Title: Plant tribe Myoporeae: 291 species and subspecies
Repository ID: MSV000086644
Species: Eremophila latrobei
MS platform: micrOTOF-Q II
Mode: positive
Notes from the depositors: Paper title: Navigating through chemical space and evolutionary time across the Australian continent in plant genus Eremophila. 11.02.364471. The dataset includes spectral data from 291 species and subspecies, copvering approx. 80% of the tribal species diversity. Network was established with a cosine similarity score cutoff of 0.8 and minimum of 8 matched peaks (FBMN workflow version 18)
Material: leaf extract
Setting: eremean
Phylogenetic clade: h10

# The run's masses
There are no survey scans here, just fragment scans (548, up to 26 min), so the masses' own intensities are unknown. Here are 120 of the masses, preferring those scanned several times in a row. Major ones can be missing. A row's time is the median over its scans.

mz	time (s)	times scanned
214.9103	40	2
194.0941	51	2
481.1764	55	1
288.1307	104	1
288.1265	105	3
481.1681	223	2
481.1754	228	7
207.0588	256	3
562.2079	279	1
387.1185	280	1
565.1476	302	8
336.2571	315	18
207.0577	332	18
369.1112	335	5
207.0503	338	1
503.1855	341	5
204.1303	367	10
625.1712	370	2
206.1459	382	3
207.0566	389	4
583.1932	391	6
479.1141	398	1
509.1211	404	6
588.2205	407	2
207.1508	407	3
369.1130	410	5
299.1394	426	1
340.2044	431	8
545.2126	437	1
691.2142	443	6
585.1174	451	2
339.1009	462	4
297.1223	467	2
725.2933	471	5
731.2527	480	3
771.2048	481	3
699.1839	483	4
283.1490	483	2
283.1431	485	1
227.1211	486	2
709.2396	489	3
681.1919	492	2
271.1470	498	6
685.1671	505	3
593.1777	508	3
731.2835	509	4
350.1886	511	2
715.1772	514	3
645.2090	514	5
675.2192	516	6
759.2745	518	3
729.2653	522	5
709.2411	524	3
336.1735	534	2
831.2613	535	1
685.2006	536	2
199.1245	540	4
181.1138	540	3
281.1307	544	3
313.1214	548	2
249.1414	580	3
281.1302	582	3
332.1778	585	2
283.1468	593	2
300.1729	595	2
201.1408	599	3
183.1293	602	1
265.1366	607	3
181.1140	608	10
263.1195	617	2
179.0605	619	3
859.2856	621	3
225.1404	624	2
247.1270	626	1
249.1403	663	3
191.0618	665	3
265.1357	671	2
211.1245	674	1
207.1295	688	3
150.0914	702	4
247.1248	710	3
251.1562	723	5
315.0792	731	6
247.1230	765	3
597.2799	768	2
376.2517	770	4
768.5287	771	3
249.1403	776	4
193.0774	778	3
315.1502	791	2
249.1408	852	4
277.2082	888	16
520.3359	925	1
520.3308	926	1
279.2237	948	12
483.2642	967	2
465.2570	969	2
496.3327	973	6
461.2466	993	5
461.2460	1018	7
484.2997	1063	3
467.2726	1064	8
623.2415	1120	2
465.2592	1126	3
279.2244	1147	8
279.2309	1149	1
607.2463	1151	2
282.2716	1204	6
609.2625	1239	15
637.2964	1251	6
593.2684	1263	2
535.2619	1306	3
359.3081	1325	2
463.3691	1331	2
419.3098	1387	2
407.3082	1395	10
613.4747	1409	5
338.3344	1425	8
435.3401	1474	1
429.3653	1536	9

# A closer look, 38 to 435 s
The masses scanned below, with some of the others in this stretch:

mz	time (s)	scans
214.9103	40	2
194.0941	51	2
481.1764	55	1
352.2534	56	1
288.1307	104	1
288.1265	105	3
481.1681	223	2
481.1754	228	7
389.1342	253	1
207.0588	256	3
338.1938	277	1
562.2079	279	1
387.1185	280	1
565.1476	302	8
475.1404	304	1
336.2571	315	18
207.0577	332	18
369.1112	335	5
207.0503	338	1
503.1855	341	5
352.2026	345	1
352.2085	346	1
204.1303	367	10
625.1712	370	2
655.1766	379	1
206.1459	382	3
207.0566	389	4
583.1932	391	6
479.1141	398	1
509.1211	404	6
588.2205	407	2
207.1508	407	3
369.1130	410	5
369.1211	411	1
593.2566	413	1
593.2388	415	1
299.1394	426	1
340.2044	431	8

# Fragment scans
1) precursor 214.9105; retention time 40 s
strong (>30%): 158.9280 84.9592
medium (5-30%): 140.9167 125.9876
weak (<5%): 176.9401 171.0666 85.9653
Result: Reads as inorganic or metal-containing ion. Confidence 0.80.

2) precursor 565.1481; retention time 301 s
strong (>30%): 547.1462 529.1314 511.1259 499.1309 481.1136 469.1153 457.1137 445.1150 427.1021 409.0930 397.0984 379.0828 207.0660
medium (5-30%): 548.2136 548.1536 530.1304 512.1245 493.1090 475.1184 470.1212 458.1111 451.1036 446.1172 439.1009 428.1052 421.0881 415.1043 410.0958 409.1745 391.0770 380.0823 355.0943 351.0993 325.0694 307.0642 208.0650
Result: [M+H]+ of C26H28O14; probably Schaftoside, O=c1cc(-c2ccc(O)cc2)oc2c(C3OCC(O)C(O)C3O)c(O)c(C3OC(CO)C(O)C(O)C3O)c(O)c12 or a near isomer. Confidence 0.76.
Possible structures for C26H28O14 [M+H]+ (probability): Schaftoside, O=c1cc(-c2ccc(O)cc2)oc2c(C3OCC(O)C(O)C3O)c(O)c(C3OC(CO)C(O)C(O)C3O)c(O)c12 22% | Isoschaftoside, O=c1cc(-c2ccc(O)cc2)oc2c(C3OC(CO)C(O)C(O)C3O)c(O)c(C3OCC(O)C(O)C3O)c(O)c12 22% | O=c1c(C2OCC(O)C(O)C2O)c(-c2ccc(O)cc2)oc2cc(O)c(C3OC(CO)C(O)C(O)C3O)c(O)c12 5% | Apigenin 6-C-glucoside 8-C-arabinoside, O=c1cc(-c2ccc(O)cc2)oc2c(C3OC(CO)C(O)C3O)c(O)c(C3OC(CO)C(O)C(O)C3O)c(O)c12 5% | O=c1c(C2OCC(O)C(O)C2O)c(-c2ccc(O)cc2)oc2c(C3OC(CO)C(O)C(O)C3O)c(O)cc(O)c12 4% | something else 42%
Peak assignments: 547.1462: C26H27O13+ loss of H2O | 529.1314: C26H25O12+ loss of 2 H2O | 511.1259: C26H23O11+ loss of 3 H2O | 493.1090: C26H21O10+ | 481.1136: C25H21O10+ | 475.1184: C23H23O11+ loss of C3H6O3 | 469.1153: C24H21O10+ | 457.1137: C23H21O10+ loss of C3H8O4 | 445.1150: C22H21O10+ loss of C4H8O4 | 439.1009: C23H19O9+ | 427.1021: C22H19O9+ loss of C4H10O5 | 421.0881: C23H17O8+ | 409.0930: C15H21O13+ loss of C11H8O | 397.0984: C14H21O13+ loss of C12H8O | 379.0828: C14H19O12+ loss of C12H10O2 | 355.0943: C23H15O4+ | 351.0993: C24H15O3+ | 325.0694: C18H13O6+ | 307.0642: C11H15O10+ | 207.0660: C11H11O4+

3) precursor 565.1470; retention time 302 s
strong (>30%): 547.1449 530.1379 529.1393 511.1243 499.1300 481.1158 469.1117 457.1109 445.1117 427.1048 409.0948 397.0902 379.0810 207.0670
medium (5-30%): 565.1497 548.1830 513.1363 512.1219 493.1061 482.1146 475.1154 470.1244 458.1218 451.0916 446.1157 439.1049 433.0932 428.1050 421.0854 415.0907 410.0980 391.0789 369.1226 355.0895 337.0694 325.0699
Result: [M+H]+ of C26H28O14; probably Schaftoside, O=c1cc(-c2ccc(O)cc2)oc2c(C3OCC(O)C(O)C3O)c(O)c(C3OC(CO)C(O)C(O)C3O)c(O)c12 or a near isomer. Confidence 0.76.
Possible structures for C26H28O14 [M+H]+ (probability): Schaftoside, O=c1cc(-c2ccc(O)cc2)oc2c(C3OCC(O)C(O)C3O)c(O)c(C3OC(CO)C(O)C(O)C3O)c(O)c12 21% | Isoschaftoside, O=c1cc(-c2ccc(O)cc2)oc2c(C3OC(CO)C(O)C(O)C3O)c(O)c(C3OCC(O)C(O)C3O)c(O)c12 21% | O=c1c(C2OCC(O)C(O)C2O)c(-c2ccc(O)cc2)oc2cc(O)c(C3OC(CO)C(O)C(O)C3O)c(O)c12 5% | Apigenin 6-C-glucoside 8-C-arabinoside, O=c1cc(-c2ccc(O)cc2)oc2c(C3OC(CO)C(O)C3O)c(O)c(C3OC(CO)C(O)C(O)C3O)c(O)c12 5% | O=c1c(C2OCC(O)C(O)C2O)c(-c2ccc(O)cc2)oc2c(C3OC(CO)C(O)C(O)C3O)c(O)cc(O)c12 4% | something else 44%
Peak assignments: 565.1497: precursor | 547.1449: C26H27O13+ loss of H2O | 529.1393: C26H25O12+ loss of 2 H2O | 511.1243: C26H23O11+ loss of 3 H2O | 481.1158: C25H21O10+ | 469.1117: C24H21O10+ | 457.1109: C23H21O10+ loss of C3H8O4 | 451.0916: C20H19O12+ loss of C6H10O2 | 445.1117: C22H21O10+ loss of C4H8O4 | 415.0907: C17H19O12+ loss of C9H10O2 | 409.0948: C15H21O13+ loss of C11H8O | 397.0902: C21H17O8+ loss of C5H12O6 | 355.0895: C12H19O12+ | 337.0694: C19H13O6+ | 325.0699: C18H13O6+ | 207.0670: C11H11O4+

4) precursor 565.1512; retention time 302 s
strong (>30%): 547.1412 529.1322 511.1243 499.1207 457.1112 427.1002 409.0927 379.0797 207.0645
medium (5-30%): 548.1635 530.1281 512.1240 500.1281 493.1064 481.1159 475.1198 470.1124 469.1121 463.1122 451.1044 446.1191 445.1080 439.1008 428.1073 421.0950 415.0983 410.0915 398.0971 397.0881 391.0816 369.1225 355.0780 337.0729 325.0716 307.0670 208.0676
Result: [M+H]+ of C26H28O14; probably Isoschaftoside, O=c1cc(-c2ccc(O)cc2)oc2c(C3OC(CO)C(O)C(O)C3O)c(O)c(C3OCC(O)C(O)C3O)c(O)c12 or a near isomer. Confidence 0.88. Class: Flavonoids. A better scan would help confirm this.
Possible structures for C26H28O14 [M+H]+ (probability): Isoschaftoside, O=c1cc(-c2ccc(O)cc2)oc2c(C3OC(CO)C(O)C(O)C3O)c(O)c(C3OCC(O)C(O)C3O)c(O)c12 25% | Schaftoside, O=c1cc(-c2ccc(O)cc2)oc2c(C3OCC(O)C(O)C3O)c(O)c(C3OC(CO)C(O)C(O)C3O)c(O)c12 22% | something else 53%
Peak assignments: 547.1412: C26H27O13+ loss of H2O | 529.1322: C26H25O12+ loss of 2 H2O | 511.1243: C26H23O11+ loss of 3 H2O | 499.1207: C25H23O11+ | 481.1159: C25H21O10+ | 475.1198: C23H23O11+ loss of C3H6O3 | 469.1121: C24H21O10+ | 463.1122: C18H23O14+ loss of C8H6 | 457.1112: C23H21O10+ loss of C3H8O4 | 445.1080: C22H21O10+ loss of C4H8O4 | 439.1008: C23H19O9+ | 427.1002: C22H19O9+ loss of C4H10O5 | 415.0983: C21H19O9+ loss of C5H10O5 | 409.0927: C15H21O13+ loss of C11H8O | 397.0881: C21H17O8+ loss of C5H12O6 | 355.0780: C19H15O7+ | 325.0716: C18H13O6+ | 307.0670: C11H15O10+ | 207.0645: C11H11O4+

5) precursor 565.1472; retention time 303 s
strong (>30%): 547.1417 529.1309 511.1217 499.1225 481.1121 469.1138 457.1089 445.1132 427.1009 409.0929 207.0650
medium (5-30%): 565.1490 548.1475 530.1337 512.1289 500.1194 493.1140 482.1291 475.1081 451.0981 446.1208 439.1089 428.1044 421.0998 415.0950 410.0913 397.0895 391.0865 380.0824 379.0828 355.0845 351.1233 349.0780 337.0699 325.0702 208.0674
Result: [M+H]+ of C26H28O14; probably Isoschaftoside, O=c1cc(-c2ccc(O)cc2)oc2c(C3OC(CO)C(O)C(O)C3O)c(O)c(C3OCC(O)C(O)C3O)c(O)c12 or a near isomer. Confidence 0.87. Class: Flavonoids. A better scan would help confirm this.
Possible structures for C26H28O14 [M+H]+ (probability): Isoschaftoside, O=c1cc(-c2ccc(O)cc2)oc2c(C3OC(CO)C(O)C(O)C3O)c(O)c(C3OCC(O)C(O)C3O)c(O)c12 25% | Schaftoside, O=c1cc(-c2ccc(O)cc2)oc2c(C3OCC(O)C(O)C3O)c(O)c(C3OC(CO)C(O)C(O)C3O)c(O)c12 22% | something else 53%
Peak assignments: 565.1490: precursor | 547.1417: C26H27O13+ loss of H2O | 529.1309: C26H25O12+ loss of 2 H2O | 511.1217: C26H23O11+ loss of 3 H2O | 499.1225: C25H23O11+ | 493.1140: C26H21O10+ | 481.1121: C25H21O10+ | 475.1081: C19H23O14+ loss of C7H6 | 469.1138: C24H21O10+ | 457.1089: C23H21O10+ loss of C3H8O4 | 451.0981: C24H19O9+ | 445.1132: C22H21O10+ loss of C4H8O4 | 439.1089: C16H23O14+ loss of C10H6 | 427.1009: C22H19O9+ loss of C4H10O5 | 421.0998: C16H21O13+ loss of C10H8O | 409.0929: C15H21O13+ loss of C11H8O | 397.0895: C21H17O8+ loss of C5H12O6 | 391.0865: C15H19O12+ loss of C11H10O2 | 379.0828: C14H19O12+ loss of C12H10O2 | 351.1233: C21H19O5+ | 349.0780: C13H17O11+ | 337.0699: C19H13O6+ | 325.0702: C18H13O6+ | 207.0650: C11H11O4+

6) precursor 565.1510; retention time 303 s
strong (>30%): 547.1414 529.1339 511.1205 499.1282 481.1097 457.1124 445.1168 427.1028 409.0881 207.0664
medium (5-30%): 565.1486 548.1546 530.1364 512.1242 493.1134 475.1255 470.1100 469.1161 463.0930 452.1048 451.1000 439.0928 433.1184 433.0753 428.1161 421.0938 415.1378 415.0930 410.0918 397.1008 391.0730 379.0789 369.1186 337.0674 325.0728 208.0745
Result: [M+H]+ of C26H28O14; probably Schaftoside, O=c1cc(-c2ccc(O)cc2)oc2c(C3OCC(O)C(O)C3O)c(O)c(C3OC(CO)C(O)C(O)C3O)c(O)c12 or a near isomer. Confidence 0.75.
Possible structures for C26H28O14 [M+H]+ (probability): Schaftoside, O=c1cc(-c2ccc(O)cc2)oc2c(C3OCC(O)C(O)C3O)c(O)c(C3OC(CO)C(O)C(O)C3O)c(O)c12 21% | Isoschaftoside, O=c1cc(-c2ccc(O)cc2)oc2c(C3OC(CO)C(O)C(O)C3O)c(O)c(C3OCC(O)C(O)C3O)c(O)c12 21% | O=c1c(C2OCC(O)C(O)C2O)c(-c2ccc(O)cc2)oc2cc(O)c(C3OC(CO)C(O)C(O)C3O)c(O)c12 5% | Apigenin 6-C-glucoside 8-C-arabinoside, O=c1cc(-c2ccc(O)cc2)oc2c(C3OC(CO)C(O)C3O)c(O)c(C3OC(CO)C(O)C(O)C3O)c(O)c12 5% | O=c1c(C2OCC(O)C(O)C2O)c(-c2ccc(O)cc2)oc2c(C3OC(CO)C(O)C(O)C3O)c(O)cc(O)c12 4% | something else 44%
Peak assignments: 565.1486: precursor | 547.1414: C26H27O13+ loss of H2O | 529.1339: C26H25O12+ loss of 2 H2O | 511.1205: C26H23O11+ loss of 3 H2O | 499.1282: C25H23O11+ | 493.1134: C26H21O10+ | 481.1097: C25H21O10+ | 475.1255: C23H23O11+ loss of C3H6O3 | 469.1161: C24H21O10+ | 457.1124: C23H21O10+ loss of C3H8O4 | 451.1000: C24H19O9+ | 445.1168: C22H21O10+ loss of C4H8O4 | 433.0753: C20H17O11+ loss of C6H12O3 | 415.1378: C22H23O8+ loss of C4H6O6 | 397.1008: C14H21O13+ loss of C12H8O | 369.1186: C17H21O9+ loss of C9H8O5 | 337.0674: C19H13O6+ | 207.0664: C11H11O4+

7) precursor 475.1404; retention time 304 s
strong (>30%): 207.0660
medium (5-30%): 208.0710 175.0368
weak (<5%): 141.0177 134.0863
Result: The ion is C20H27O13+. Confidence 0.98. Class: Organooxygen compounds.
Peak assignments: 207.0660: C11H11O4+ | 175.0368: C10H7O3+ | 141.0177: C6H5O4+

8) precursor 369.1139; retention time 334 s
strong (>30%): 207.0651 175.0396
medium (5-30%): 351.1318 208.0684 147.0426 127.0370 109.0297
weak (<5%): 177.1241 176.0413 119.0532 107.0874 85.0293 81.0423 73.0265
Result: Likely formula C17H22O10 ([M+H-H2O]+, ion C17H21O9+). A better scan would help confirm this. Confidence 0.73.
Possible structures for C17H22O10 [M+H-H2O]+ (probability): COc1cc(C=CC(=O)OCC2OC(O)C(O)C(O)C2O)cc(OC)c1O 12% | Sinapoylhexoside, COc1cc(C=CC(=O)OC2OC(CO)C(O)C(O)C2O)cc(OC)c1O 11% | COc1cc(C=CC(=O)OCC(O)C(O)C(O)C(O)C=O)cc(OC)c1O 5% | something else 72%
Peak assignments: 207.0651: C11H11O4+ loss of C6H10O5 | 175.0396: C10H7O3+ loss of C7H14O6 | 147.0426: C9H7O2+ | 127.0370: C6H7O3+ | 109.0297: C6H5O2+ | 85.0293: C4H5O2+

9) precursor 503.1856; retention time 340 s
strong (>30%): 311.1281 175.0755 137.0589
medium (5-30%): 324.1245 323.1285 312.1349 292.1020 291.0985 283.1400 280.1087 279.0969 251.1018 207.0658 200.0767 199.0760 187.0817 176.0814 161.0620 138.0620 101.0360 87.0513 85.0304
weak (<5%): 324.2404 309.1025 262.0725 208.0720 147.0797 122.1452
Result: Likely formula C26H32O11 ([M+H-H2O]+, ion C26H31O10+). A better scan would help confirm this. Confidence 0.83.
Peak assignments: 323.1285: C20H19O4+ loss of C6H12O6 | 311.1281: C19H19O4+ loss of C7H12O6 | 291.0985: C19H15O3+ | 283.1400: C11H23O8+ | 207.0658: C11H11O4+ | 199.0760: C13H11O2+ | 175.0755: C11H11O2+ | 147.0797: C10H11O+ | 137.0589: C8H9O2+

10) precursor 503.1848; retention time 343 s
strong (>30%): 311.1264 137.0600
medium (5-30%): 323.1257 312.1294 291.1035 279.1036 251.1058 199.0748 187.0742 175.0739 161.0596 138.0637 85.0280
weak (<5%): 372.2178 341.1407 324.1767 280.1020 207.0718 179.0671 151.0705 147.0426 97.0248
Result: Likely formula C26H32O11 ([M+H-H2O]+, ion C26H31O10+). A better scan would help confirm this. Confidence 0.82.
Peak assignments: 341.1407: C20H21O5+ loss of C6H10O5 | 323.1257: C20H19O4+ loss of C6H12O6 | 311.1264: C19H19O4+ loss of C7H12O6 | 291.1035: C19H15O3+ | 279.1036: C18H15O3+ | 251.1058: C17H15O2+ | 199.0748: C13H11O2+ | 187.0742: C12H11O2+ | 175.0739: C11H11O2+ | 161.0596: C10H9O2+ | 137.0600: C8H9O2+ | 85.0280: C4H5O2+

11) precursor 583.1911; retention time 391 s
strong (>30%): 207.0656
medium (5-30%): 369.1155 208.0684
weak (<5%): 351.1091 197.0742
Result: Ion formula probably C27H33O14+. What was isolated is the M+2 isotope of that ion. Confidence 0.53.

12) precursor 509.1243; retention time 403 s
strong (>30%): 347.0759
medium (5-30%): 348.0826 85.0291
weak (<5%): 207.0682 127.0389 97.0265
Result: Likely formula C23H24O13 ([M+H]+, ion C23H25O13+). Confidence 0.91. Class: Flavonoids. A better scan would help confirm this.
Peak assignments: 347.0759: C17H15O8+ loss of C6H10O5 | 127.0389: C6H7O3+ | 85.0291: C4H5O2+

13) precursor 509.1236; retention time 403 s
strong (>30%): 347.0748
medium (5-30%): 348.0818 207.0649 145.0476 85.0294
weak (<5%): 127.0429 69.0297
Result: Likely formula C23H24O13 ([M+H]+, ion C23H25O13+). Confidence 0.91. Class: Flavonoids. A better scan would help confirm this.
Peak assignments: 347.0748: C17H15O8+ loss of C6H10O5 | 207.0649: C11H11O4+ | 145.0476: C6H9O4+ | 85.0294: C4H5O2+

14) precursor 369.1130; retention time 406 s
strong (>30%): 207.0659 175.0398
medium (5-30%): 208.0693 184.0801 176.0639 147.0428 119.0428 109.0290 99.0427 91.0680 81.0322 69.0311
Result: Likely formula C17H22O10 ([M+H-H2O]+, ion C17H21O9+). A better scan would help confirm this. Confidence 0.71.
Possible structures for C17H22O10 [M+H-H2O]+ (probability): COc1cc(C=CC(=O)OCC2OC(O)C(O)C(O)C2O)cc(OC)c1O 12% | Sinapoylhexoside, COc1cc(C=CC(=O)OC2OC(CO)C(O)C(O)C2O)cc(OC)c1O 11% | COc1cc(C=CC(=O)OCC(O)C(O)C(O)C(O)C=O)cc(OC)c1O 5% | something else 72%
Peak assignments: 207.0659: C11H11O4+ loss of C6H10O5 | 175.0398: C10H7O3+ loss of C7H14O6 | 147.0428: C9H7O2+ | 109.0290: C6H5O2+ | 99.0427: C5H7O2+ | 81.0322: C5H5O+

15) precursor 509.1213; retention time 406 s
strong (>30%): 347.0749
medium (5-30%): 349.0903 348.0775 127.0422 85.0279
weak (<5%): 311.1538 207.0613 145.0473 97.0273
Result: Likely formula C23H24O13 ([M+H]+, ion C23H25O13+). Confidence 0.95. Class: Flavonoids.
Peak assignments: 349.0903: C17H17O8+ loss of C6H8O5 | 347.0749: C17H15O8+ loss of C6H10O5 | 85.0279: C4H5O2+

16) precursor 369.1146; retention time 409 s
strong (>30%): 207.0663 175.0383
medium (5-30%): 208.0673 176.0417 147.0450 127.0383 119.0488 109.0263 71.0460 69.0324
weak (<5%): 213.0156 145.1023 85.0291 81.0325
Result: Likely formula C17H22O10 ([M+H-H2O]+, ion C17H21O9+). A better scan would help confirm this. Confidence 0.74.
Possible structures for C17H22O10 [M+H-H2O]+ (probability): COc1cc(C=CC(=O)OCC2OC(O)C(O)C(O)C2O)cc(OC)c1O 13% | Sinapoylhexoside, COc1cc(C=CC(=O)OC2OC(CO)C(O)C(O)C2O)cc(OC)c1O 13% | COc1cc(C=CC(=O)OCC(O)C(O)C(O)C(O)C=O)cc(OC)c1O 5% | something else 69%
Peak assignments: 207.0663: C11H11O4+ loss of C6H10O5 | 175.0383: C10H7O3+ loss of C7H14O6 | 147.0450: C9H7O2+ | 145.1023: C11H13+ | 127.0383: C6H7O3+ | 119.0488: C8H7O+ | 85.0291: C4H5O2+ | 81.0325: C5H5O+ | 69.0324: C4H5O+

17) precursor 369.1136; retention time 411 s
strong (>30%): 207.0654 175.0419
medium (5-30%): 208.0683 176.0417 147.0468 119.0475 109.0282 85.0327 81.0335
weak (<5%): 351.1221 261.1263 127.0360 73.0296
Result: Likely formula C17H22O10 ([M+H-H2O]+, ion C17H21O9+). Confidence 0.76. Class: Cinnamic acids and derivatives. A better scan would help confirm this.
Possible structures for C17H22O10 [M+H-H2O]+ (probability): COc1cc(C=CC(=O)OCC2OC(O)C(O)C(O)C2O)cc(OC)c1O 13% | Sinapoylhexoside, COc1cc(C=CC(=O)OC2OC(CO)C(O)C(O)C2O)cc(OC)c1O 13% | COc1cc(C=CC(=O)OCC(O)C(O)C(O)C(O)C=O)cc(OC)c1O 5% | something else 69%
Peak assignments: 207.0654: C11H11O4+ loss of C6H10O5 | 119.0475: C8H7O+ | 109.0282: C6H5O2+ | 81.0335: C5H5O+ | 73.0296: C3H5O2+

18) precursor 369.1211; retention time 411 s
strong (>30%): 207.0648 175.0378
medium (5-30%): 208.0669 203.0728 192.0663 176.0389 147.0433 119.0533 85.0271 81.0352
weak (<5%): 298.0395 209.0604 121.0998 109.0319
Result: The ion is C17H21O9+. Confidence 1.00. Class: Cinnamic acids and derivatives.
Peak assignments: 209.0604: C14H9O2+ | 207.0648: C11H11O4+ loss of C6H10O5 | 175.0378: C10H7O3+ loss of C7H14O6 | 147.0433: C9H7O2+ | 121.0998: C9H13+ | 85.0271: C4H5O2+ | 81.0352: C5H5O+

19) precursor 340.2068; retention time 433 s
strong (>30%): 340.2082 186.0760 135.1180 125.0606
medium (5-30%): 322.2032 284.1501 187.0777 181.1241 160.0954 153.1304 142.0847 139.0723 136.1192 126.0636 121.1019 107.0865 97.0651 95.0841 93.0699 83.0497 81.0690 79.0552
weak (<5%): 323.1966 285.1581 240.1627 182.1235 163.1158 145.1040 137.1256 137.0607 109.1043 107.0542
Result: Ion formula probably C18H30NO5+. Confidence 0.72.
Peak assignments: 340.2082: precursor | 322.2032: C18H28NO4+ loss of H2O | 284.1501: C14H22NO5+ loss of C4H8 | 186.0760: C8H12NO4+ loss of C10H18O | 181.1241: C11H17O2+ loss of C7H13NO3 | 160.0954: C7H14NO3+ loss of C11H16O2 | 142.0847: C7H12NO2+ loss of C11H18O3 | 137.0607: C8H9O2+ | 135.1180: C10H15+ | 125.0606: C7H9O2+ | 121.1019: C9H13+ | 107.0865: C8H11+ | 97.0651: C6H9O+ | 95.0841: C7H11+ | 93.0699: C7H9+ | 83.0497: C5H7O+ | 81.0690: C6H9+ | 79.0552: C6H7+

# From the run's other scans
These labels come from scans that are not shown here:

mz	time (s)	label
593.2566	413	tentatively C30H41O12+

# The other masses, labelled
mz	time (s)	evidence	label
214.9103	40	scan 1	probably an inorganic or metal-containing ion
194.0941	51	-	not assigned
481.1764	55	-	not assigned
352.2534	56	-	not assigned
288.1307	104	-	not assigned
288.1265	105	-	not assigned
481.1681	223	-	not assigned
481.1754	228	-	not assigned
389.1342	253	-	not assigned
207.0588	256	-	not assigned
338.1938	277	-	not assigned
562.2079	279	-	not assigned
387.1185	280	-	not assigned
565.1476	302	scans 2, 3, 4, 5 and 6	likely Schaftoside or an isomer, C26H28O14 [M+H]+
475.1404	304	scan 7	C20H27O13+
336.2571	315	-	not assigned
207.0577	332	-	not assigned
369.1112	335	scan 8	probably C17H22O10 [M+H-H2O]+
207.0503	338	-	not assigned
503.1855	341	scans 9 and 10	probably C26H32O11 [M+H-H2O]+
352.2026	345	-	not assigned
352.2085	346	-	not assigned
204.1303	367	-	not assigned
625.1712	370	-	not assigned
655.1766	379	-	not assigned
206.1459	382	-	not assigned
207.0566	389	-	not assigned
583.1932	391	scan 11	perhaps an isotope peak of C27H33O14+
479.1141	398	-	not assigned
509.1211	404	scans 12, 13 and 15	probably C23H24O13 [M+H]+
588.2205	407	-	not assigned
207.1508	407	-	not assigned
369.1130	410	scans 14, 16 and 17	probably C17H22O10 [M+H-H2O]+
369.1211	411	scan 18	C17H21O9+
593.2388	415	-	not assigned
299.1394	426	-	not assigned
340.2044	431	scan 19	tentatively C18H30NO5+